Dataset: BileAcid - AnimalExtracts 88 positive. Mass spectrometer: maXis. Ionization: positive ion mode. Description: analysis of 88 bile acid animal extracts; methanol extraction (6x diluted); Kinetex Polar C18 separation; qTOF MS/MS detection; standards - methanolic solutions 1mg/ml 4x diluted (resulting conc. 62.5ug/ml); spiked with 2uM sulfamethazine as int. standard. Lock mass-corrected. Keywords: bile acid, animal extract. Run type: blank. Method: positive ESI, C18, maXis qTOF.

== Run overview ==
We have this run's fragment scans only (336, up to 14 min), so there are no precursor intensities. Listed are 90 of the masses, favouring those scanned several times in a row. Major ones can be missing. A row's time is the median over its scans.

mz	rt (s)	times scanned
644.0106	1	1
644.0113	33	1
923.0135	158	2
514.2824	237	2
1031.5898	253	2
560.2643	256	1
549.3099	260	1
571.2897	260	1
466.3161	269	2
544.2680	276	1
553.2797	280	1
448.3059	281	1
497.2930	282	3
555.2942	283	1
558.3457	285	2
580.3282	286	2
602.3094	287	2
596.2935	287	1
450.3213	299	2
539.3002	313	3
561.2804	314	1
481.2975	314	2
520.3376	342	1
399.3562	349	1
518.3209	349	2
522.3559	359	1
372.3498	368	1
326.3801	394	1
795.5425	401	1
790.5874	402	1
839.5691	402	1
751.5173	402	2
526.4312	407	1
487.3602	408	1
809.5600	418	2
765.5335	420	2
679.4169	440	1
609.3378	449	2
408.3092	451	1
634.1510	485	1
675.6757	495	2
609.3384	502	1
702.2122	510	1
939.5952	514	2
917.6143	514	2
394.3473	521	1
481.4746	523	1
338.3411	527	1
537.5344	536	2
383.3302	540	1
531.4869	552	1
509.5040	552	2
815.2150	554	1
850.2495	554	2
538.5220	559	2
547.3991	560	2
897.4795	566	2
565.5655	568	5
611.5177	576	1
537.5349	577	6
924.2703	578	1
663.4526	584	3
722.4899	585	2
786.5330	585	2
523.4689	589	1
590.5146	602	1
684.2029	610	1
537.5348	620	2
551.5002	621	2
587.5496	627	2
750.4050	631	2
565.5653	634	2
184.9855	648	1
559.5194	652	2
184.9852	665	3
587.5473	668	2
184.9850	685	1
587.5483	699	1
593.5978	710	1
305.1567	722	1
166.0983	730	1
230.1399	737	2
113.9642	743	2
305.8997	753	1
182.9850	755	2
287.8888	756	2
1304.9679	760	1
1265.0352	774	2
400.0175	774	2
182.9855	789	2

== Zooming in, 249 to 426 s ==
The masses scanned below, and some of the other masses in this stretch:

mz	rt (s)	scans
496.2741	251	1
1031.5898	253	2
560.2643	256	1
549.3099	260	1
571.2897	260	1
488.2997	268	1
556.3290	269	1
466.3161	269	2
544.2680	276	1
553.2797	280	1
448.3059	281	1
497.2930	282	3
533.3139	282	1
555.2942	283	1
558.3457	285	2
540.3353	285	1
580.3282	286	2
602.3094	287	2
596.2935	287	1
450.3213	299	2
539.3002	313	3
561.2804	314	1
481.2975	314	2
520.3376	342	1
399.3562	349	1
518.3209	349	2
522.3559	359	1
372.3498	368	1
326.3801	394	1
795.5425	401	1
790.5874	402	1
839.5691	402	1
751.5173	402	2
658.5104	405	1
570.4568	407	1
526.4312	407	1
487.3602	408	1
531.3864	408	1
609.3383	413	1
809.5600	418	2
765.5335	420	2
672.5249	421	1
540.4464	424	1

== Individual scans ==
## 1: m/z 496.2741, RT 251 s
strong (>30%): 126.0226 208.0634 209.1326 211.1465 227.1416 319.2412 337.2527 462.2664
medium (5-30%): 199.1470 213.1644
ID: Likely CC(CCC(=O)NCCS(=O)(=O)O)C1CCC2C3C(O)CC4CC(O)CCC4(C)C3CC(=O)C12C or a close isomer (C26H43NO7S, [M+H-H2O]+). Confidence 0.76.
Annotated peaks:
126.0226 = C2H8NO3S+
208.0634 = C7H14NO4S+
209.1326 = C16H17+
213.1644 = C16H21+
319.2412 = C24H31+
337.2527 = C24H33O+

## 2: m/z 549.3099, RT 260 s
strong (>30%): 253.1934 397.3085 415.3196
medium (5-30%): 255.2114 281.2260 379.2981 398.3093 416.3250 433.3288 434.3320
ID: Ion formula C27H49O9S+; adduct and structure open. This scan alone may not settle the call. Some main peaks are unassigned, so the spectrum may be mixed.

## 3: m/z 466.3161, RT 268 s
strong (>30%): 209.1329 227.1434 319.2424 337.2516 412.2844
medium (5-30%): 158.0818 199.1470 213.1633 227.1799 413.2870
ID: [M+H]+ of C26H43NO6, probably glycocholic acid, CC(CCC(=O)NCC(=O)O)C1CCC2C3C(O)CC4CC(O)CCC4(C)C3CC(O)C12C. Confidence 0.88.
Annotated peaks:
158.0818 = C7H12NO3+ from *C(C)CCC(=O)NCC(=O)O
209.1329 = C16H17+
213.1633 = C16H21+
227.1434 = C16H19O+
227.1799 = C17H23+
319.2424 = C24H31+
412.2844 = C26H38NO3+ loss of 3 H2O
Ranked candidates for C26H43NO6 [M+H]+:
glycocholic acid, CC(CCC(=O)NCC(=O)O)C1CCC2C3C(O)CC4CC(O)CCC4(C)C3CC(O)C12C 0.88
something else 0.12

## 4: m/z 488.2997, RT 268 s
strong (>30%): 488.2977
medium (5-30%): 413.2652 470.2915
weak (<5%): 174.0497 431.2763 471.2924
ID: Elutes with scan 3, and together they fit one molecule, C26H43NO6, as [M+H]+ there and [M+Na]+ here. Tentatively glycocholic acid, CC(CCC(=O)NCC(=O)O)C1CCC2C3C(O)CC4CC(O)CCC4(C)C3CC(O)C12C or a related isomer (C26H43NO6, [M+Na]+). This scan alone may not settle the call. Confidence 0.69.
Annotated peaks:
413.2652 = C24H38NaO4+ loss of C2H5NO2
431.2763 = C24H40NaO5+ loss of C2H3NO
488.2977 = precursor
Ranked candidates for C26H43NO6 [M+Na]+:
glycocholic acid, CC(CCC(=O)NCC(=O)O)C1CCC2C3C(O)CC4CC(O)CCC4(C)C3CC(O)C12C 0.31
CC(CCC(=O)NCC(=O)O)C1CCC2C3CC(O)C4CC(O)CCC4(C)C3CC(O)C12C 0.09
CC(CCC(=O)NCC(=O)O)C1CCC2C3(O)CCC4CC(O)CCC4(C)C3CC(O)C12C 0.04
something else 0.56

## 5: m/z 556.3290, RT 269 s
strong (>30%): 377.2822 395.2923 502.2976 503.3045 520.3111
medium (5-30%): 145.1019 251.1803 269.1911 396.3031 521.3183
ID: Ion formula C29H50NO7S+; adduct and structure open.

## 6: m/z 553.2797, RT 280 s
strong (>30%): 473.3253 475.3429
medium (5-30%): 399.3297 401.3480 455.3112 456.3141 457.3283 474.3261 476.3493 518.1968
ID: C27H46NaO8S+; most likely C27H46O8S as [M+Na]+. No structure assigned. Some main peaks are unassigned, so the spectrum may be mixed.

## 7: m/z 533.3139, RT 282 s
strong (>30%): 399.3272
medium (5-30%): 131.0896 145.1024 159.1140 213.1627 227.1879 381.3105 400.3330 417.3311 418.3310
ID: Ion formula C27H49O8S+; adduct and structure open. This scan alone may not settle the call.

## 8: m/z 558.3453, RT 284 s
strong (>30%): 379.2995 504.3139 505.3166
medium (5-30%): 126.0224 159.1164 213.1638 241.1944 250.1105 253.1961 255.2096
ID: Tentatively CC(CCCC(C)C1CCC2C3C(O)CC4CC(O)CCC4(C)C3CC(O)C12C)C(=O)NCCS(=O)(=O)O or a related isomer (C29H51NO7S, [M+H]+). Confidence 0.52. Likely class: Steroids and steroid derivatives.
Annotated peaks:
126.0224 = C2H8NO3S+
159.1164 = C12H15+
213.1638 = C16H21+
250.1105 = C10H20NO4S+
253.1961 = C19H25+
379.2995 = C27H39O+
504.3139 = C29H46NO4S+ loss of 3 H2O
Ranked candidates for C29H51NO7S [M+H]+:
CC(CCCC(C)C1CCC2C3C(O)CC4CC(O)CCC4(C)C3CC(O)C12C)C(=O)NCCS(=O)(=O)O 0.27
CC(CCCC(C)C1C(O)CC2C3C(O)CC4CC(O)CCC4(C)C3CCC21C)C(=O)NCCS(=O)(=O)O (in silico) 0.06
CC(CCCC(C)C1CCC2C3C(O)CC4CC(O)CC(O)C4(C)C3CCC12C)C(=O)NCCS(=O)(=O)O 0.05
something else 0.62

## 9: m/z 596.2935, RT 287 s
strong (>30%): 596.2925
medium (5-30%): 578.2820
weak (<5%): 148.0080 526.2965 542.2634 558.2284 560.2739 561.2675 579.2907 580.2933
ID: Formula candidates: C37H43NO4P+ 0.12. Precursor loses 2 H2O to 560.2739.

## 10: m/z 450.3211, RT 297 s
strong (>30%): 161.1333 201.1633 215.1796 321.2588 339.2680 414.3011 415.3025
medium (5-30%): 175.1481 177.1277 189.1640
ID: [M+H]+ of C26H43NO5, probably Glycoursodeoxycholic acid, CC(CCC(=O)NCC(=O)O)C1CCC2C3C(O)CC4CC(O)CCC4(C)C3CCC12C. Confidence 0.83. Likely class: Steroids and steroid derivatives.
Annotated peaks:
161.1333 = C12H17+
175.1481 = C13H19+
177.1277 = C12H17O+
189.1640 = C14H21+
201.1633 = C15H21+
215.1796 = C16H23+
321.2588 = C24H33+
339.2680 = C24H35O+
414.3011 = C26H40NO3+ loss of 2 H2O
Ranked candidates for C26H43NO5 [M+H]+:
Glycoursodeoxycholic acid, CC(CCC(=O)NCC(=O)O)C1CCC2C3C(O)CC4CC(O)CCC4(C)C3CCC12C 0.83
glycodeoxycholic acid, CC(CCC(=O)NCC(=O)O)C1CCC2C3CCC4CC(O)CCC4(C)C3CC(O)C12C 0.03
something else 0.14

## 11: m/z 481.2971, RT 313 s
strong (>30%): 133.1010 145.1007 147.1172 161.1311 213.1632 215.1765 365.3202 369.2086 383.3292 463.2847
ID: Best ion formula, uncertain: C27H45O5S+. This scan alone may not settle the call.

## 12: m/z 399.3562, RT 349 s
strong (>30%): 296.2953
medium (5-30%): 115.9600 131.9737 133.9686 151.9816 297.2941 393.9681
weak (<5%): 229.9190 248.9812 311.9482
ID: Likely pendecamaine, CCCCCCCCCCCCCCCC(=O)NCCC[N+](C)(C)CC(=O)[O-] or a close isomer (C23H46N2O3, [M+H]+). Confidence 0.71.
Annotated peaks:
296.2953 = C19H38NO+ loss of C4H9NO2

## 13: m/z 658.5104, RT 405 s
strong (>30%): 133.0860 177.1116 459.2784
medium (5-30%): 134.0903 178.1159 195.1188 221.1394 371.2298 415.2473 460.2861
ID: C33H72NO11+; most likely C33H68O11 as [M+NH4]+. No structure assigned. Confidence 0.87.
Annotated peaks:
133.0860 = C6H13O3+
177.1116 = C8H17O4+
221.1394 = C10H21O5+
Ranked candidates for C33H68O11 [M+NH4]+:
CCCCCCCCCCCC(C)OCCOCCOCCOCCOCCOCCOCCOCCOCCOCCO 0.13
C13-Alcohol-10-ethoxylate, CCCCCCCCCCCCCOCCOCCOCCOCCOCCOCCOCCOCCOCCOCCO 0.11
something else 0.76

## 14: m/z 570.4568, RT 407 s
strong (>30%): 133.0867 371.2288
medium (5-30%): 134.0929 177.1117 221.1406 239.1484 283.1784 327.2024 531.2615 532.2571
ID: C29H64NO9+; most likely C29H60O9 as [M+NH4]+. No structure assigned. Confidence 0.89. Likely class: Organooxygen compounds.
Annotated peaks:
133.0867 = C6H13O3+
177.1117 = C8H17O4+
221.1406 = C13H19NO2+•
239.1484 = C10H23O6+
327.2024 = C14H31O8+
371.2288 = C16H35O9+ loss of C13H29N
Ranked candidates for C29H60O9 [M+NH4]+:
CCCCCCCCCCCC(C)OCCOCCOCCOCCOCCOCCOCCOCCO 0.27
CCCCCCCCCCCCCOCCOCCOCCOCCOCCOCCOCCOCCO 0.18
something else 0.55

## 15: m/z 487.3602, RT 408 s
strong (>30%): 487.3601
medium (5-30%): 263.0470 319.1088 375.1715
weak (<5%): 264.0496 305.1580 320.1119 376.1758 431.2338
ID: Best ion formula, uncertain: C25H52NaO7+. This ion alone may not settle the call.

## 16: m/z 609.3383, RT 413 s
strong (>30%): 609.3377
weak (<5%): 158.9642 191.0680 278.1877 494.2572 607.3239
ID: Best ion formula, uncertain: C34H50NaO8+. This scan alone may not settle the call.

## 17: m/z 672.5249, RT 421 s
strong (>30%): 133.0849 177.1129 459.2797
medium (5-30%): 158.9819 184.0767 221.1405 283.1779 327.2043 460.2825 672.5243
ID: Best ion formula, uncertain: C34H74NO11+. The call may need more than this one scan. Confidence 0.66.
Annotated peaks:
177.1129 = C8H17O4+
184.0767 = C12H10NO+
221.1405 = C13H19NO2+•
283.1779 = C15H25NO4+•
327.2043 = C17H29NO5+•
459.2797 = C20H43O11+
672.5243 = precursor

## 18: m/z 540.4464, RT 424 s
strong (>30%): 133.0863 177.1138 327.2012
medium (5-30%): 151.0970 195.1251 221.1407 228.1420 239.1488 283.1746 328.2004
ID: Best ion formula, uncertain: C28H62NO8+. Confidence 0.84. Likely class: Organooxygen compounds.
Annotated peaks:
151.0970 = C6H15O4+
195.1251 = C11H17NO2+•
239.1488 = C10H23O6+
283.1746 = C12H27O7+
327.2012 = C14H31O8+

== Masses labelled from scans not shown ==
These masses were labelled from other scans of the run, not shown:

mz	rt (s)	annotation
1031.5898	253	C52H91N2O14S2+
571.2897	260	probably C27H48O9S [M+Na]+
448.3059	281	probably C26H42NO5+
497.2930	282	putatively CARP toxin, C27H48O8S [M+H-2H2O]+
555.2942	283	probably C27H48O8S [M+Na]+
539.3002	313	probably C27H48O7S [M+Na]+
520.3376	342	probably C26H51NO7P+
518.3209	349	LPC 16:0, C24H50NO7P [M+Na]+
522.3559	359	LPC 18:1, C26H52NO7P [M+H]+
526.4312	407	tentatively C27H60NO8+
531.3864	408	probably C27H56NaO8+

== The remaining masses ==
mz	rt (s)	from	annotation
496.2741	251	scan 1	likely CC(CCC(=O)NCCS(=O)(=O)O)C1CCC2C3C(O)CC4CC(O)CCC4(C)C3CC(=O)C12C or an isomer, C26H43NO7S [M+H-H2O]+
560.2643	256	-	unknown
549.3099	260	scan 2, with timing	probably [M+H]+ of the molecule that gives 571.2897 (C27H48O9S)
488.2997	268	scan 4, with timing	probably [M+Na]+ of the molecule that gives 466.3161 (likely glycocholic acid)
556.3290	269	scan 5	probably C29H50NO7S+
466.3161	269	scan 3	likely glycocholic acid, C26H43NO6 [M+H]+
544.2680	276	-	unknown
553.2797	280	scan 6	probably C27H46O8S [M+Na]+ (the spectrum may be mixed)
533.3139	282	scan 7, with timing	probably [M+H]+ of the molecule that gives 497.2930 (putatively CARP toxin)
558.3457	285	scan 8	tentatively CC(CCCC(C)C1CCC2C3C(O)CC4CC(O)CCC4(C)C3CC(O)C12C)C(=O)NCCS(=O)(=O)O or an isomer, C29H51NO7S [M+H]+
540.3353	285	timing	probably [M+H-H2O]+ of the molecule that gives 558.3457 (C29H51NO7S)
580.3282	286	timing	probably [M+Na]+ of the molecule that gives 558.3457 (C29H51NO7S)
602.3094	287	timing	probably [M+2Na-H]+ of the molecule that gives 558.3457 (C29H51NO7S)
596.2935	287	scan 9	unknown
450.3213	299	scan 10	likely Glycoursodeoxycholic acid, C26H43NO5 [M+H]+
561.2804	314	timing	probably [M+2Na-H]+ of the molecule that gives 539.3002 (C27H48O7S)
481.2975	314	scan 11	tentatively C27H45O5S+
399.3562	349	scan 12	likely pendecamaine or an isomer, C23H46N2O3 [M+H]+, usually a lab contaminant
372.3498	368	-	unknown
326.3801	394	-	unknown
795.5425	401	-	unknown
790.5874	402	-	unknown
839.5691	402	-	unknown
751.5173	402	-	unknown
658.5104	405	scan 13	probably C33H68O11 [M+NH4]+
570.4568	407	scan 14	probably C29H60O9 [M+NH4]+
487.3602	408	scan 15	tentatively C25H52NaO7+
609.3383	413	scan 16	tentatively C34H50NaO8+
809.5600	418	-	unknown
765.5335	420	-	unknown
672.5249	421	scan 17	tentatively C34H74NO11+
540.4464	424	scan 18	tentatively C28H62NO8+

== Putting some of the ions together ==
- At 260 s, 2 masses probably come from one molecule, C27H48O9S: 571.2897 [M+Na]+ and 549.3099 [M+H]+.
- At 269 s, 2 masses probably come from one molecule, likely glycocholic acid (C26H43NO6): 466.3161 [M+H]+ and 488.2997 [M+Na]+.
- At 282 s, 2 masses probably come from one molecule, putatively CARP toxin (C27H48O8S): 497.2930 [M+H-2H2O]+ and 533.3139 [M+H]+.
- At 285 s, 4 masses probably come from one molecule, tentatively CC(CCCC(C)C1CCC2C3C(O)CC4CC(O)CCC4(C)C3CC(O)C12C)C(=O)NCCS(=O)(=O)O or an isomer (C29H51NO7S): 558.3457 [M+H]+, 580.3282 [M+Na]+, 540.3353 [M+H-H2O]+ and 602.3094 [M+2Na-H]+.
- At 313 s, 2 masses probably come from one molecule, C27H48O7S: 539.3002 [M+Na]+ and 561.2804 [M+2Na-H]+.